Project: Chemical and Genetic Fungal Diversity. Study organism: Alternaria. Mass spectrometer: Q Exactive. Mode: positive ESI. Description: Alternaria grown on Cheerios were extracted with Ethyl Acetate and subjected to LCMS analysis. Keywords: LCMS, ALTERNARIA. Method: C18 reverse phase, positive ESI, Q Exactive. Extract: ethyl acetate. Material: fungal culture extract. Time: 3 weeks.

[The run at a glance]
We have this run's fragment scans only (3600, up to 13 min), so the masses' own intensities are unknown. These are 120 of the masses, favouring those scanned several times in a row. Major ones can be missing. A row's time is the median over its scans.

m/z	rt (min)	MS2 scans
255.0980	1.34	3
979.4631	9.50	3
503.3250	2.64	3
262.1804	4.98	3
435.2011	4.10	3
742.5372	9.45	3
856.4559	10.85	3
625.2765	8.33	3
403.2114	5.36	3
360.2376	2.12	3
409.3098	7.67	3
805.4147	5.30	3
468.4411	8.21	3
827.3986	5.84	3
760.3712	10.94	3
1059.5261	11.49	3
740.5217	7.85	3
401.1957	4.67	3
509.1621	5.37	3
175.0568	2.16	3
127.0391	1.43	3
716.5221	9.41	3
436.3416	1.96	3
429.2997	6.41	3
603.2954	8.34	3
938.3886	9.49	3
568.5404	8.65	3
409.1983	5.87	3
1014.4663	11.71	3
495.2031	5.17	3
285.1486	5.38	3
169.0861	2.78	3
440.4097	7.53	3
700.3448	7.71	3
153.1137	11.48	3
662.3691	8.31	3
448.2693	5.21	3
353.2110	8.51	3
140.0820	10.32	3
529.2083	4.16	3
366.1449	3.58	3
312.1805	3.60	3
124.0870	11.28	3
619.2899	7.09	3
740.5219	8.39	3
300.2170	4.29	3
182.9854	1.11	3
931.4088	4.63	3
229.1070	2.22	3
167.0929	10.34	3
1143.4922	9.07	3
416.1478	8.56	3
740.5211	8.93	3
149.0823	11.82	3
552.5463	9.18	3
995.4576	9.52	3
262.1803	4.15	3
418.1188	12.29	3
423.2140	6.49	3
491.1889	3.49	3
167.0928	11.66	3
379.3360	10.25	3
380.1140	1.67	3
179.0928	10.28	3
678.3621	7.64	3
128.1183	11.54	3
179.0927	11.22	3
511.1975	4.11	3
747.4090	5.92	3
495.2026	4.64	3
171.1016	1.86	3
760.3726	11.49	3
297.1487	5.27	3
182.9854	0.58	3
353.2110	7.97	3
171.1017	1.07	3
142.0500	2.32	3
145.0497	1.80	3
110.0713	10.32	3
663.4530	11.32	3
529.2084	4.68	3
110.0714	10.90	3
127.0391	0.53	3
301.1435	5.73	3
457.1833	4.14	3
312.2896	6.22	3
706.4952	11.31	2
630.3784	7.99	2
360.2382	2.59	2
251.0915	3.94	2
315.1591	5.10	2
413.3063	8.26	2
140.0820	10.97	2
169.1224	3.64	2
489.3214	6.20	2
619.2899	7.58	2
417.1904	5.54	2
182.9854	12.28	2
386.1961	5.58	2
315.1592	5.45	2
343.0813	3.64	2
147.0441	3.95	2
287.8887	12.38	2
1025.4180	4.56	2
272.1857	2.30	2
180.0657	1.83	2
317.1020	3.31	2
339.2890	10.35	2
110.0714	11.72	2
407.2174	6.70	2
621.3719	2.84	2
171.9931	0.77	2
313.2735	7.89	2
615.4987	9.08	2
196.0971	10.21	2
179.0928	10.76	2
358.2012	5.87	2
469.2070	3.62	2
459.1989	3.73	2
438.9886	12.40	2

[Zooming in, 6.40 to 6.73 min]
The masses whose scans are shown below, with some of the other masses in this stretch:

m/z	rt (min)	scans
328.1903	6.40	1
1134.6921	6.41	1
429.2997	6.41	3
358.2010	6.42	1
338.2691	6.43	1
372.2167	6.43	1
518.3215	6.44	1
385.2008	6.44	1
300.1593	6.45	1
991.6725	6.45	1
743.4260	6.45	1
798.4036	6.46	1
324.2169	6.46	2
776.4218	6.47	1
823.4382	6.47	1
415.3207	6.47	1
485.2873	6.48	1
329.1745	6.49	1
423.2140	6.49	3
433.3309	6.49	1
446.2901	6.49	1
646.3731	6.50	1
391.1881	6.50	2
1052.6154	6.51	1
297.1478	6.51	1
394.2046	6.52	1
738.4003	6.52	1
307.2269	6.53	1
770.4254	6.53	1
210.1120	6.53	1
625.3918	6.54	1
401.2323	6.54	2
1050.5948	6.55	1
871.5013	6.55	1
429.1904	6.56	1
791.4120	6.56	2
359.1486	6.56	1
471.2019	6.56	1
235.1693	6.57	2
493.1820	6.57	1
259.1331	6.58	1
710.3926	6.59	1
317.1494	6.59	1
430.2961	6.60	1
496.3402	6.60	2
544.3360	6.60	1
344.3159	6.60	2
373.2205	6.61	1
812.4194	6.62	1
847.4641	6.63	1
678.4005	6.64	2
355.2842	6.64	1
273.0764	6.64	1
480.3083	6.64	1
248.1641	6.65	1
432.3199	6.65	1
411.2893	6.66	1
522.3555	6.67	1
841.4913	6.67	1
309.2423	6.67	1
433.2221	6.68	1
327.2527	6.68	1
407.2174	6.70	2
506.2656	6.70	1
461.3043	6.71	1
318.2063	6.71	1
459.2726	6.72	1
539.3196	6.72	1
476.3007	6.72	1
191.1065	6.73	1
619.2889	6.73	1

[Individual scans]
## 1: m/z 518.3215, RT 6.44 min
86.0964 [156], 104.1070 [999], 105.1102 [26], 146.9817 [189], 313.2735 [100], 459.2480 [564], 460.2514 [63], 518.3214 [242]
Lipid LPC 16:0 (C24H50NO7P, [M+Na]+), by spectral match.
Peak formulas, by exact mass: m/z 518.3214 C24H50NNaO7P+ precursor; m/z 459.2480 C21H41NaO7P+ (C3H9N lost); m/z 313.2735 C19H37O3+; m/z 146.9817 C2H5NaO4P+; m/z 104.1070 C5H14NO+; m/z 86.0964 C5H12N+

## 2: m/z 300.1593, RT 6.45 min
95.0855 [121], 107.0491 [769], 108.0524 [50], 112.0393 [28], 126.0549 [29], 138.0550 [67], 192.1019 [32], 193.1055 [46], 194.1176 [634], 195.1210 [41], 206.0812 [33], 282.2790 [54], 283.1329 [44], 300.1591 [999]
The ion is C18H22NO3+. Estimated probability 0.99.
Peak formulas, by exact mass: m/z 300.1591 C18H22NO3+ precursor; m/z 283.1329 C18H19O3+ (NH3 lost); m/z 206.0812 C11H12NO3+ (C7H10 lost); m/z 194.1176 C11H16NO2+; m/z 192.1019 C11H14NO2+; m/z 138.0550 C7H8NO2+; m/z 107.0491 C7H7O+; m/z 95.0855 C7H11+

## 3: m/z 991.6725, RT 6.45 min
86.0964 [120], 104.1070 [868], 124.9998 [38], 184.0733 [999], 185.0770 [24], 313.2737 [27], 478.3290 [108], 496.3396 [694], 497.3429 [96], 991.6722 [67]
Comes out with scan 1, and together they fit one molecule, C24H50NO7P, as [M+Na]+ there and [2M+H]+ here. The ion is then C48H101N2O14P2+.
Peak formulas, by exact mass: m/z 991.6722 C48H101N2O14P2+ precursor; m/z 496.3396 C24H51NO7P+; m/z 478.3290 C24H49NO6P+; m/z 184.0733 C5H15NO4P+; m/z 104.1070 C5H14NO+; m/z 86.0964 C5H12N+

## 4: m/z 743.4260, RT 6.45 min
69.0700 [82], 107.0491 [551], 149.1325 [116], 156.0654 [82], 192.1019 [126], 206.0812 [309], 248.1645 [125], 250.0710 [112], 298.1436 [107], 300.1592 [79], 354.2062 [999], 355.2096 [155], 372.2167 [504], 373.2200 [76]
Ion formula probably C44H59N2O8+. Another ion of the same compound would help confirm this. Estimated probability 0.78.
Peak formulas, by exact mass: m/z 372.2167 C22H30NO4+; m/z 354.2062 C22H28NO3+; m/z 300.1592 C18H22NO3+; m/z 298.1436 C18H20NO3+; m/z 250.0710 C12H12NO5+; m/z 248.1645 C15H22NO2+; m/z 206.0812 C11H12NO3+; m/z 192.1019 C11H14NO2+; m/z 156.0654 C7H10NO3+; m/z 149.1325 C11H17+; m/z 107.0491 C7H7O+; m/z 69.0700 C5H9+

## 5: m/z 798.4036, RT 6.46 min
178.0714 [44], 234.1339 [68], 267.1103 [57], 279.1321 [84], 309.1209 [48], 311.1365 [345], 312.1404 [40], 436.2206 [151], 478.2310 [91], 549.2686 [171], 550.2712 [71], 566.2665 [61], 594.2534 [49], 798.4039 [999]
Likely formula C42H57N5O9 ([M+Na]+, ion C42H57N5NaO9+). Another ion of the same compound would help confirm this. Estimated probability 0.75.
Peak formulas, by exact mass: m/z 798.4039 C42H57N5NaO9+ precursor; m/z 594.2534 C28H37N5NaO8+; m/z 549.2686 C28H38N4NaO6+; m/z 311.1365 C16H20N2NaO3+; m/z 309.1209 C16H18N2NaO3+; m/z 279.1321 C12H20N2NaO4+; m/z 267.1103 C14H16N2NaO2+; m/z 234.1339 C10H20NO5+; m/z 178.0714 C6H12NO5+

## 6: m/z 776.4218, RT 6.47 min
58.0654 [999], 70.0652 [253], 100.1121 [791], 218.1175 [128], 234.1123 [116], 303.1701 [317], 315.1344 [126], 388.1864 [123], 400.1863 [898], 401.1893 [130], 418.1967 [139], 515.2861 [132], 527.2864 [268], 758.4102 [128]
Comes out with scan 5, and the two masses fit one molecule, C42H57N5O9, as [M+Na]+ there and [M+H]+ here. The ion is then C42H58N5O9+.
Peak formulas, by exact mass: m/z 758.4102 C42H56N5O8+ (H2O lost); m/z 527.2864 C28H39N4O6+; m/z 515.2861 C27H39N4O6+; m/z 418.1967 C21H28N3O6+; m/z 400.1863 C21H26N3O5+; m/z 388.1864 C20H26N3O5+; m/z 315.1344 C17H19N2O4+; m/z 303.1701 C17H23N2O3+; m/z 234.1123 C13H16NO3+; m/z 218.1175 C13H16NO2+; m/z 100.1121 C6H14N+; m/z 70.0652 C4H8N+; m/z 58.0654 C3H8N+

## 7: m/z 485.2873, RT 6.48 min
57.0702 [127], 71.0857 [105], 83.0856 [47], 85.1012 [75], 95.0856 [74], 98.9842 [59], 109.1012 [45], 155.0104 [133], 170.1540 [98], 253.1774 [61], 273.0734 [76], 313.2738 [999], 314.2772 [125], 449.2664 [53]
A weak lead: LPG 16:0, C22H45O9P, [M+H]+. Estimated probability 0.68.
Peak formulas, by exact mass: m/z 449.2664 C22H42O7P+ (2 H2O lost); m/z 313.2738 C19H37O3+; m/z 273.0734 C8H18O8P+; m/z 155.0104 C3H8O5P+; m/z 109.1012 C8H13+; m/z 98.9842 H4O4P+; m/z 95.0856 C7H11+; m/z 85.1012 C6H13+; m/z 83.0856 C6H11+; m/z 71.0857 C5H11+; m/z 57.0702 C4H9+

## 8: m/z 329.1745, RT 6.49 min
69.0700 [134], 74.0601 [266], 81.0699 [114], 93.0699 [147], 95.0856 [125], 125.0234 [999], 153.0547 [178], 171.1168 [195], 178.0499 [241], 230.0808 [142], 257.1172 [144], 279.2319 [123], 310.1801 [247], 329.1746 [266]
The ion is C20H25O4+. Estimated probability 0.98.
Peak formulas, by exact mass: m/z 329.1746 C20H25O4+ precursor; m/z 257.1172 C16H17O3+ (C4H8O lost); m/z 171.1168 C13H15+; m/z 153.0547 C8H9O3+; m/z 125.0234 C6H5O3+; m/z 95.0856 C7H11+; m/z 93.0699 C7H9+; m/z 81.0699 C6H9+; m/z 69.0700 C5H9+

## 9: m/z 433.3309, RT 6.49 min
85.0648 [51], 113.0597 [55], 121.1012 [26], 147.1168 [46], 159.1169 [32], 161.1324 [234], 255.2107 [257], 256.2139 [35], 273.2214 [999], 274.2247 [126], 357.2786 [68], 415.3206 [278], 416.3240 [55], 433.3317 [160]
[M+H]+ of C27H44O4; a weak lead is Barbourgenin, CC1C2C(CC3C4CCC5CC(O)CCC5(C)C4CCC32C)OC12CCC(CO)CO2 or something close to it. Estimated probability 0.50.
Peak formulas, by exact mass: m/z 433.3317 C27H45O4+ precursor; m/z 415.3206 C27H43O3+ (H2O lost); m/z 357.2786 C24H37O2+ (C3H8O2 lost); m/z 273.2214 C19H29O+; m/z 255.2107 C19H27+; m/z 161.1324 C12H17+; m/z 147.1168 C11H15+; m/z 113.0597 C6H9O2+; m/z 85.0648 C5H9O+

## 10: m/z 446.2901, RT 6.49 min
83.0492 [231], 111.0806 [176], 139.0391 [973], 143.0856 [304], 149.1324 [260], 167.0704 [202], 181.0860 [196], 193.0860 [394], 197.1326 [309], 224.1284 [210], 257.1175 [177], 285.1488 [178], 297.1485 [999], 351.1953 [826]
Ion formula probably C26H40NO5+. Estimated probability 0.61.
Peak formulas, by exact mass: m/z 351.1953 C23H27O3+; m/z 285.1488 C18H21O3+; m/z 257.1175 C16H17O3+; m/z 224.1284 C12H18NO3+; m/z 197.1326 C15H17+; m/z 193.0860 C11H13O3+; m/z 181.0860 C10H13O3+; m/z 167.0704 C9H11O3+; m/z 149.1324 C11H17+; m/z 143.0856 C11H11+; m/z 139.0391 C7H7O3+; m/z 111.0806 C7H11O+; m/z 83.0492 C5H7O+

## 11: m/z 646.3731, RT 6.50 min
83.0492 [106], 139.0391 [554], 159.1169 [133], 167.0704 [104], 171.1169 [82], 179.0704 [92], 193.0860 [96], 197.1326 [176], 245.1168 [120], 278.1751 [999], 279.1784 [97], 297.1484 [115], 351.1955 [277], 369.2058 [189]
Tentative formulas, best first: C39H52NO7+ 0.45. Small ions: 171.1169 C13H15+, 159.1169 C12H15+, 139.0391 C7H7O3+, 83.0492 C5H7O+.

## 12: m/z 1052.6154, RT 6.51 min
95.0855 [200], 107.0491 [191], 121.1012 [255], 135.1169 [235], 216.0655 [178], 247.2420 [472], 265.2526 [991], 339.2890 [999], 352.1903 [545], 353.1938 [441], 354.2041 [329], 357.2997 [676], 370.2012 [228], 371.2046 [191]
Small ions: 135.1169 C10H15+, 121.1012 C9H13+, 107.0491 C7H7O+, 95.0855 C7H11+.

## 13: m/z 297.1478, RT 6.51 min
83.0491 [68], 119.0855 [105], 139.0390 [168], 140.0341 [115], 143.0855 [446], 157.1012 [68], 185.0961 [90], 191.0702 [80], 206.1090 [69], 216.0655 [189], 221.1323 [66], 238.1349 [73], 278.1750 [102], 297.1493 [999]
The ion is C19H21O3+. Estimated probability 0.98.
Peak formulas, by exact mass: m/z 297.1493 C19H21O3+ precursor; m/z 238.1349 C17H18O+•; m/z 221.1323 C17H17+ (C2H4O3 lost); m/z 206.1090 C16H14+•; m/z 191.0702 C11H11O3+; m/z 185.0961 C13H13O+; m/z 157.1012 C12H13+; m/z 143.0855 C11H11+; m/z 139.0390 C7H7O3+; m/z 119.0855 C9H11+; m/z 83.0491 C5H7O+

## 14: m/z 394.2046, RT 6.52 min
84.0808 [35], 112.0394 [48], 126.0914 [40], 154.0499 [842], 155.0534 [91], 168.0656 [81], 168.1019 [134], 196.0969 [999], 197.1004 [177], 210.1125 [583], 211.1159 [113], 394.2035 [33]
Tentative formulas, best first: C21H32NO4S+ 0.65. If right, neutral C21H31NO4S, [M+H]+. Assuming C21H32NO4S+: assigned product ions: 210.1125 C11H16NO3+, 196.0969 C10H14NO3+, 168.1019 C9H14NO2+, 168.0656 C8H10NO3+, 154.0499 C7H8NO3+, 112.0394 C5H6NO2+.

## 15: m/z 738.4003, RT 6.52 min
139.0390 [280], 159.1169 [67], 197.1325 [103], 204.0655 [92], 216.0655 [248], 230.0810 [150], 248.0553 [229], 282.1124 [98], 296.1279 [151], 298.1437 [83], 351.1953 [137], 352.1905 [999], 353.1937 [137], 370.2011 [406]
Small ions: 159.1169 C12H15+, 139.0390 C7H7O3+.

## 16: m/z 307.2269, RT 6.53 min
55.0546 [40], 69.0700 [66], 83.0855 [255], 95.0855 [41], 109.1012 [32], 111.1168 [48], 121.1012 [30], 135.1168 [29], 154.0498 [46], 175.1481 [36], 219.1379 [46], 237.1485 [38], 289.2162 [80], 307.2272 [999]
The ion is C19H31O3+. Estimated probability 1.00.
Peak formulas, by exact mass: m/z 307.2272 C19H31O3+ precursor; m/z 289.2162 C19H29O2+ (H2O lost); m/z 237.1485 C14H21O3+ (C5H10 lost); m/z 219.1379 C14H19O2+ (C5H12O lost); m/z 175.1481 C13H19+; m/z 135.1168 C10H15+; m/z 121.1012 C9H13+; m/z 111.1168 C8H15+; m/z 109.1012 C8H13+; m/z 95.0855 C7H11+; m/z 83.0855 C6H11+; m/z 69.0700 C5H9+; m/z 55.0546 C4H7+

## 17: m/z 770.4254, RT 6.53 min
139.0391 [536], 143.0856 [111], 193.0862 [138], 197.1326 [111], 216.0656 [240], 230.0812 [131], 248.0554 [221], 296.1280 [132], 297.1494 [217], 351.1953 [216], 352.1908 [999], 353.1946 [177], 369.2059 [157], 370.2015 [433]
Small ions: 143.0856 C11H11+, 139.0391 C7H7O3+.

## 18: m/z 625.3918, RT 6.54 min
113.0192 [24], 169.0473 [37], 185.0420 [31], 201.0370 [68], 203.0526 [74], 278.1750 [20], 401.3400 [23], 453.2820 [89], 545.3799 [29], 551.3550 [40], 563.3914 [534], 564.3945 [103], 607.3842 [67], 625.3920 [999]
Likely formula C32H58O10 ([M+Na]+, ion C32H58NaO10+). Estimated probability 0.96.
Chance of each structure for C32H58O10 [M+Na]+: Bionectriol B, CCC(C)CC(C)CC(C)C(OC1OC(CO)C(O)C(O)C1O)C(C)C=C(C)C(O)C(C)C=C(C)C(O)C(C)C(=O)O: 0.22; something else: 0.78
Peak formulas, by exact mass: m/z 625.3920 C32H58NaO10+ precursor; m/z 607.3842 C32H56NaO9+ (H2O lost); m/z 563.3914 C31H56NaO7+ (CH2O3 lost); m/z 551.3550 C29H52NaO8+ (C3H6O2 lost); m/z 545.3799 C31H54NaO6+ (CH4O4 lost); m/z 453.2820 C23H42NaO7+; m/z 203.0526 C6H12NaO6+; m/z 201.0370 C6H10NaO6+; m/z 185.0420 C6H10NaO5+; m/z 169.0473 C6H10NaO4+

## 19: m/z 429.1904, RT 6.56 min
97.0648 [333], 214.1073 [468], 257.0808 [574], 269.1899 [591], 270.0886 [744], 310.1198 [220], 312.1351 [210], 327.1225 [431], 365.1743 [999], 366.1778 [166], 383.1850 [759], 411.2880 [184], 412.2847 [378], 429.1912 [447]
Ion formula probably C24H29O7+. Estimated probability 0.89.
Peak formulas, by exact mass: m/z 429.1912 C24H29O7+ precursor; m/z 383.1850 C23H27O5+ (CH2O2 lost); m/z 365.1743 C23H25O4+ (CH2O2 + H2O lost); m/z 327.1225 C19H19O5+; m/z 312.1351 C19H20O4+•; m/z 310.1198 C19H18O4+•; m/z 270.0886 C16H14O4+•; m/z 269.1899 C19H25O+; m/z 257.0808 C15H13O4+; m/z 97.0648 C6H9O+

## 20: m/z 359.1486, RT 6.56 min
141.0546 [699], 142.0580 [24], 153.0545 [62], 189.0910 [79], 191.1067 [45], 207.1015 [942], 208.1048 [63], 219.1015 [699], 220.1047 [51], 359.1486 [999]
Likely formula C20H22O6 ([M+H]+, ion C20H23O6+). Estimated probability 0.89.
Chance of each structure for C20H22O6 [M+H]+: dicitrinone D, CC1=C2C(=COC(C)C2C)C(O)=C(Cc2c(O)c(C)c(C)oc2=O)C1=O: 0.37; something else: 0.63
Peak formulas, by exact mass: m/z 359.1486 C20H23O6+ precursor; m/z 219.1015 C13H15O3+; m/z 207.1015 C12H15O3+; m/z 191.1067 C12H15O2+; m/z 189.0910 C12H13O2+; m/z 153.0545 C8H9O3+; m/z 141.0546 C7H9O3+

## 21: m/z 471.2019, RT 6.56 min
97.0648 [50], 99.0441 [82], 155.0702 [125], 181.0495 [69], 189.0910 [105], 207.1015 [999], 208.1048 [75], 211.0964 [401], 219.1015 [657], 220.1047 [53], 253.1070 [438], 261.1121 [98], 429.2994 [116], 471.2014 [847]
Likely formula C26H30O8 ([M+H]+, ion C26H31O8+). Estimated probability 0.88.
Peak formulas, by exact mass: m/z 471.2014 C26H31O8+ precursor; m/z 261.1121 C15H17O4+; m/z 253.1070 C13H17O5+; m/z 219.1015 C13H15O3+; m/z 211.0964 C11H15O4+; m/z 207.1015 C12H15O3+; m/z 189.0910 C12H13O2+; m/z 181.0495 C9H9O4+; m/z 155.0702 C8H11O3+; m/z 99.0441 C5H7O2+; m/z 97.0648 C6H9O+

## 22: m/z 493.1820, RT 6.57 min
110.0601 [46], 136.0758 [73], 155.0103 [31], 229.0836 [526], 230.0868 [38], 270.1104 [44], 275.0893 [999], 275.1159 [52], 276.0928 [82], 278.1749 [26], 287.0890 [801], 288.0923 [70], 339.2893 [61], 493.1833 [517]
Comes out with scan 21, and together they fit one molecule, C26H30O8, as [M+H]+ there and [M+Na]+ here. That would make the ion C26H30NaO8+.
Peak formulas, by exact mass: m/z 493.1833 C26H30NaO8+ precursor; m/z 287.0890 C14H16NaO5+; m/z 275.0893 C13H16NaO5+; m/z 229.0836 C12H14NaO3+

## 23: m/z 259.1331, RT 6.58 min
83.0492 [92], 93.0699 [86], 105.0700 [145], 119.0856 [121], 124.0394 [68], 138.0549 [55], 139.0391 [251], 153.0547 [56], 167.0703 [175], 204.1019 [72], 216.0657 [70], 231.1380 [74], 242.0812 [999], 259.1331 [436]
Ion formula probably C16H19O3+.

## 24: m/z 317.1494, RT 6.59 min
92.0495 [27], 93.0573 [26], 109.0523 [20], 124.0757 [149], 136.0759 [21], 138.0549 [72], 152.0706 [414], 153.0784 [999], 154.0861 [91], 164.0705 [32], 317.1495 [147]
Likely formula C17H20N2O4 ([M+H]+, ion C17H21N2O4+). Estimated probability 0.97. Class: Benzene and substituted derivatives.
Peak formulas, by exact mass: m/z 317.1495 C17H21N2O4+ precursor; m/z 154.0861 C8H12NO2+; m/z 153.0784 C8H11NO2+•; m/z 152.0706 C8H10NO2+; m/z 138.0549 C7H8NO2+; m/z 124.0757 C7H10NO+

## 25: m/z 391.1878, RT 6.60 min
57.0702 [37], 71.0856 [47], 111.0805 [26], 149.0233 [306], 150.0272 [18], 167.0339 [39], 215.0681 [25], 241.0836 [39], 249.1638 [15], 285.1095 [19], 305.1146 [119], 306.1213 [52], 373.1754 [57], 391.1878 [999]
Ion formula probably C23H28NaO4+. Another ion of the same compound would help confirm this. Estimated probability 0.81.
Peak formulas, by exact mass: m/z 391.1878 C23H28NaO4+ precursor; m/z 305.1146 C18H18NaO3+ (C5H10O lost); m/z 285.1095 C15H18NaO4+; m/z 249.1638 C19H21+; m/z 241.0836 C13H14NaO3+; m/z 215.0681 C11H12NaO3+; m/z 167.0339 C8H7O4+; m/z 149.0233 C8H5O3+; m/z 111.0805 C7H11O+; m/z 71.0856 C5H11+; m/z 57.0702 C4H9+

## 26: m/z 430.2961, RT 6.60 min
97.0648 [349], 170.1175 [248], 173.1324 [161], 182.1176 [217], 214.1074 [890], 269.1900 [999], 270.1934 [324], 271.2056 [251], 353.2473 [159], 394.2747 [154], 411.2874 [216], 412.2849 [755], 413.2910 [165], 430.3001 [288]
The ion is C26H40NO4+. Estimated probability 1.00.
Peak formulas, by exact mass: m/z 430.3001 C26H40NO4+ precursor; m/z 412.2849 C26H38NO3+ (H2O lost); m/z 394.2747 C26H36NO2+ (2 H2O lost); m/z 353.2473 C24H33O2+ (C2H7NO2 lost); m/z 271.2056 C19H27O+; m/z 269.1900 C19H25O+; m/z 214.1074 C10H16NO4+; m/z 182.1176 C10H16NO2+; m/z 173.1324 C13H17+; m/z 170.1175 C9H16NO2+; m/z 97.0648 C6H9O+

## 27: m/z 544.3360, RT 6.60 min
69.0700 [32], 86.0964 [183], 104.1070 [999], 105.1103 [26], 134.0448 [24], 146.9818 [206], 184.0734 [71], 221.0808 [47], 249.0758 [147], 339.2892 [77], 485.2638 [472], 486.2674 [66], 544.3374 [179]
[M+Na]+ of LPC 18:1, C26H52NO7P; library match, given at the level the spectrum supports.
Peak formulas, by exact mass: m/z 544.3374 C26H52NNaO7P+ precursor; m/z 485.2638 C23H43NaO7P+ (C3H9N lost); m/z 339.2892 C21H39O3+; m/z 146.9818 C2H5NaO4P+; m/z 104.1070 C5H14NO+; m/z 86.0964 C5H12N+

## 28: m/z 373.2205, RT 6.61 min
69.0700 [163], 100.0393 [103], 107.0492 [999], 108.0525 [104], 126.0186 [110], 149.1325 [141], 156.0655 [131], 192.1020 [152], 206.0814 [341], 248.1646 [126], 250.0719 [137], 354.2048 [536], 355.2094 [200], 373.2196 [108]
Small ions: 156.0655 C7H10NO3+, 149.1325 C11H17+, 126.0186 C5H4NO3+, 107.0492 C7H7O+, 100.0393 C4H6NO2+, 69.0700 C5H9+.

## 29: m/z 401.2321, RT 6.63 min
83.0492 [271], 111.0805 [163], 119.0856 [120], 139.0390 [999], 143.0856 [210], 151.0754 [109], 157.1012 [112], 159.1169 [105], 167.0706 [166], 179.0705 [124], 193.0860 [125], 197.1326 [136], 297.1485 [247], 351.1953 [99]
Likely formula C24H32O5 ([M+H]+, ion C24H33O5+). Estimated probability 0.91.
Peak formulas, by exact mass: m/z 351.1953 C23H27O3+; m/z 297.1485 C19H21O3+; m/z 197.1326 C15H17+; m/z 193.0860 C11H13O3+; m/z 179.0705 C10H11O3+; m/z 167.0706 C9H11O3+; m/z 159.1169 C12H15+; m/z 157.1012 C12H13+; m/z 151.0754 C9H11O2+; m/z 143.0856 C11H11+; m/z 139.0390 C7H7O3+; m/z 119.0856 C9H11+; m/z 111.0805 C7H11O+; m/z 83.0492 C5H7O+

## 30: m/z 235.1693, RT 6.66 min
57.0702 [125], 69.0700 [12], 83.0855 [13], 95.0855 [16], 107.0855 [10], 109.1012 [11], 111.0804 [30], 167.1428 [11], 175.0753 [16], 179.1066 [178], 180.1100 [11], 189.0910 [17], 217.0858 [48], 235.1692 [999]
Likely formula C15H22O2 ([M+H]+, ion C15H23O2+). Estimated probability 0.92.
Chance of each structure for C15H22O2 [M+H]+: 3,5-Ditert-butyl-4-hydroxybenzaldehyde, CC(C)(C)c1cc(C=O)cc(C(C)(C)C)c1O: 0.37; 3,5-Di-tert-butylsalicylaldehyde, CC(C)(C)c1cc(C=O)c(O)c(C(C)(C)C)c1: 0.19; 3,5-Di-tert-butylbenzoic acid, CC(C)(C)c1cc(C(=O)O)cc(C(C)(C)C)c1: 0.04; something else: 0.40
Peak formulas, by exact mass: m/z 235.1692 C15H23O2+ precursor; m/z 179.1066 C11H15O2+ (C4H8 lost); m/z 167.1428 C11H19O+ (C4H4O lost); m/z 111.0804 C7H11O+; m/z 109.1012 C8H13+; m/z 107.0855 C8H11+; m/z 95.0855 C7H11+; m/z 83.0855 C6H11+; m/z 69.0700 C5H9+; m/z 57.0702 C4H9+

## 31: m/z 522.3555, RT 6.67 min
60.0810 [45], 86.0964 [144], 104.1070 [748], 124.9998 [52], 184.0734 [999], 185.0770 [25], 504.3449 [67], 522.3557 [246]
Appears at about the same time as scan 27, and the two masses fit one molecule, C26H52NO7P, as [M+Na]+ there and [M+H]+ here. Level 3: LPC 18:1 | C26H52NO7P | [M+H]+.
Peak formulas, by exact mass: m/z 522.3557 C26H53NO7P+ precursor; m/z 504.3449 C26H51NO6P+ (H2O lost); m/z 184.0734 C5H15NO4P+; m/z 124.9998 C2H6O4P+; m/z 104.1070 C5H14NO+; m/z 86.0964 C5H12N+; m/z 60.0810 C3H10N+

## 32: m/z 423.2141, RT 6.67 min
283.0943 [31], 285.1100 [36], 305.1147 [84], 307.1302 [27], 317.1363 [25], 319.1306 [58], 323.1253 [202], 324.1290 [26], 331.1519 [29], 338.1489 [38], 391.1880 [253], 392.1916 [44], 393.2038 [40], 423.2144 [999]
Appears at about the same time as scan 29, and the two masses fit one molecule, C24H32O5, as [M+H]+ there and [M+Na]+ here. That would make the ion C24H32NaO5+.
Peak formulas, by exact mass: m/z 423.2144 C24H32NaO5+ precursor; m/z 393.2038 C23H30NaO4+ (CH2O lost); m/z 391.1880 C23H28NaO4+ (CH4O lost); m/z 338.1489 C19H23NaO4+•; m/z 331.1519 C17H24NaO5+ (C7H8 lost); m/z 323.1253 C18H20NaO4+; m/z 319.1306 C19H20NaO3+; m/z 317.1363 C16H22NaO5+; m/z 307.1302 C18H20NaO3+; m/z 305.1147 C18H18NaO3+; m/z 285.1100 C15H18NaO4+; m/z 283.0943 C15H16NaO4+

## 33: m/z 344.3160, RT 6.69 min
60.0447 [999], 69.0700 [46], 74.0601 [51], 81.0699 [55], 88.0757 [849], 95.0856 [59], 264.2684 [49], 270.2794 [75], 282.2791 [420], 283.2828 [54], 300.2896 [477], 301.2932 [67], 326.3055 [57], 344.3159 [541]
Likely formula C20H41NO3 ([M+H]+, ion C20H42NO3+). Estimated probability 0.70.
Chance of each structure for C20H41NO3 [M+H]+: 4-(hydroxymethyl)-2-methyl-6-tetradecyl-1,3-oxazinan-5-ol, CCCCCCCCCCCCCCC1OC(C)NC(CO)C1O: 0.39; something else: 0.61
Peak formulas, by exact mass: m/z 344.3159 C20H42NO3+ precursor; m/z 326.3055 C20H40NO2+ (H2O lost); m/z 300.2896 C18H38NO2+ (C2H4O lost); m/z 282.2791 C18H36NO+ (C2H6O2 lost); m/z 270.2794 C17H36NO+ (C3H6O2 lost); m/z 264.2684 C18H34N+; m/z 95.0856 C7H11+; m/z 88.0757 C4H10NO+; m/z 81.0699 C6H9+; m/z 74.0601 C3H8NO+; m/z 69.0700 C5H9+; m/z 60.0447 C2H6NO+

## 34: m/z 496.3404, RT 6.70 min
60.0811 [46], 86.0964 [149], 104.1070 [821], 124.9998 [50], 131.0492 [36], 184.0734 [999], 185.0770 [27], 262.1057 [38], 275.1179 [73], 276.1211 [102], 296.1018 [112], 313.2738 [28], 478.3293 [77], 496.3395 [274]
Lipid: LPC 16:0 (C24H50NO7P, [M+H]+).
Peak formulas, by exact mass: m/z 496.3395 C24H51NO7P+ precursor; m/z 478.3293 C24H49NO6P+ (H2O lost); m/z 276.1211 C8H23NO7P+; m/z 184.0734 C5H15NO4P+; m/z 124.9998 C2H6O4P+; m/z 104.1070 C5H14NO+; m/z 86.0964 C5H12N+; m/z 60.0811 C3H10N+

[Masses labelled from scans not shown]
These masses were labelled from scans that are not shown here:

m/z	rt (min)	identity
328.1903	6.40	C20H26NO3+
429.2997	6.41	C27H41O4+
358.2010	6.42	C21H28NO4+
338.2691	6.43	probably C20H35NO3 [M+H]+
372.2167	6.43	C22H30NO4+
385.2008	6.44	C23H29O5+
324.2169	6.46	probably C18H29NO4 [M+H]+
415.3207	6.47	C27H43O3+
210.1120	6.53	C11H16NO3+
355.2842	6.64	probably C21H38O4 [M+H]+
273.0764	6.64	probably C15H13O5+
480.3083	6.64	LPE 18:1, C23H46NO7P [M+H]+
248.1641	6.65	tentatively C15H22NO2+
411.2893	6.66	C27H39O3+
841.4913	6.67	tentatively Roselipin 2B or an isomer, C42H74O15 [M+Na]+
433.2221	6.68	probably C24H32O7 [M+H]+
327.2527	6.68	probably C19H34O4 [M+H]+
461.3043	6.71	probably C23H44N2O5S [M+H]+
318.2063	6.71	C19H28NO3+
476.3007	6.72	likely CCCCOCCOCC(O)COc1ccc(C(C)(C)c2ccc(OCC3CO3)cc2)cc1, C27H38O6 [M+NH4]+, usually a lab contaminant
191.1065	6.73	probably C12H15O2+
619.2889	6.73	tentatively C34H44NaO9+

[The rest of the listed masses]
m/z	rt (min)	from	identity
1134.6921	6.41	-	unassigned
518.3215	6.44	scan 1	putatively LPC 16:0, C24H50NO7P [M+Na]+
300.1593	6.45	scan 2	C18H22NO3+
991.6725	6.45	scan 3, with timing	probably [2M+H]+ of the molecule that gives 518.3215 (putatively LPC 16:0)
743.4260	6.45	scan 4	tentatively C44H59N2O8+
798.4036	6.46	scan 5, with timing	probably [M+Na]+ of the molecule that gives 776.4218 (C42H57N5O9)
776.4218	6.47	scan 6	probably C42H57N5O9 [M+H]+
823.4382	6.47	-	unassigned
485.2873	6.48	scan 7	tentatively LPG 16:0, C22H45O9P [M+H]+
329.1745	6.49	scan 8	C20H25O4+
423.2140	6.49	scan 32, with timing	probably [M+Na]+ of the molecule that gives 401.2323 (C24H32O5)
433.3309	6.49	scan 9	tentatively Barbourgenin or an isomer, C27H44O4 [M+H]+
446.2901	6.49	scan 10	tentatively C26H40NO5+
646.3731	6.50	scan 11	unassigned
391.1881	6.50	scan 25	tentatively C23H28NaO4+
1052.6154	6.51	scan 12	unassigned
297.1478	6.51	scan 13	C19H21O3+
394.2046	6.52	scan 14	unassigned
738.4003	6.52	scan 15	unassigned
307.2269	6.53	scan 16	C19H31O3+
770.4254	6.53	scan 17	unassigned
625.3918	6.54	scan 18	probably C32H58O10 [M+Na]+
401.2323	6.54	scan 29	probably C24H32O5 [M+H]+
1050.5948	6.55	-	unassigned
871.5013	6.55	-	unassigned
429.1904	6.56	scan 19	tentatively C24H29O7+
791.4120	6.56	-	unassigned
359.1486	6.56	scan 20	probably C20H22O6 [M+H]+
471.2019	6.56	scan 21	probably C26H30O8 [M+H]+
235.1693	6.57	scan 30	probably C15H22O2 [M+H]+
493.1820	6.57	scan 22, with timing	probably [M+Na]+ of the molecule that gives 471.2019 (C26H30O8)
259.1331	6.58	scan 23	tentatively C16H19O3+
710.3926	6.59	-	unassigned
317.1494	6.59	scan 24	probably C17H20N2O4 [M+H]+
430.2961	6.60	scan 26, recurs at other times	C26H40NO4+ (perhaps background, or a peak's tail)
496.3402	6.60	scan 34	LPC 16:0, C24H50NO7P [M+H]+
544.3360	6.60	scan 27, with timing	probably [M+Na]+ of the molecule that gives 522.3555 (LPC 18:1)
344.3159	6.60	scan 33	probably C20H41NO3 [M+H]+
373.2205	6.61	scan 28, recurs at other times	unassigned (perhaps background, or a peak's tail)
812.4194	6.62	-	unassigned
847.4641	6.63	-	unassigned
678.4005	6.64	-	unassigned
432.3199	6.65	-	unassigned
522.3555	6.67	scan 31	LPC 18:1, C26H52NO7P [M+H]+
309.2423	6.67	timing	probably [M+H-H2O]+ of the molecule that gives 327.2527 (C19H34O4)
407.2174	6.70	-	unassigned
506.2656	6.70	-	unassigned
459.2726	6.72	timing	probably [M+H]+ of the molecule that gives 476.3007 (C27H38O6), usually a lab contaminant
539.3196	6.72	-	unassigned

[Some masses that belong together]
- At 6.44 min, 2 masses probably come from one molecule, putatively LPC 16:0 (C24H50NO7P): 518.3215 [M+Na]+ and 991.6725 [2M+H]+.
- At 6.47 min, 2 masses probably come from one molecule, C42H57N5O9: 776.4218 [M+H]+ and 798.4036 [M+Na]+.
- At 6.54 min, 2 masses probably come from one molecule, C24H32O5: 401.2323 [M+H]+ and 423.2140 [M+Na]+.
- At 6.56 min, 2 masses probably come from one molecule, C26H30O8: 471.2019 [M+H]+ and 493.1820 [M+Na]+.
- At 6.67 min, 2 masses probably come from one molecule, LPC 18:1 (C26H52NO7P): 522.3555 [M+H]+ and 544.3360 [M+Na]+.
- At 6.68 min, 2 masses probably come from one molecule, C19H34O4: 327.2527 [M+H]+ and 309.2423 [M+H-H2O]+.
- At 6.72 min, 2 masses probably come from one molecule, likely CCCCOCCOCC(O)COc1ccc(C(C)(C)c2ccc(OCC3CO3)cc2)cc1 (C27H38O6), usually a lab contaminant: 476.3007 [M+NH4]+ and 459.2726 [M+H]+.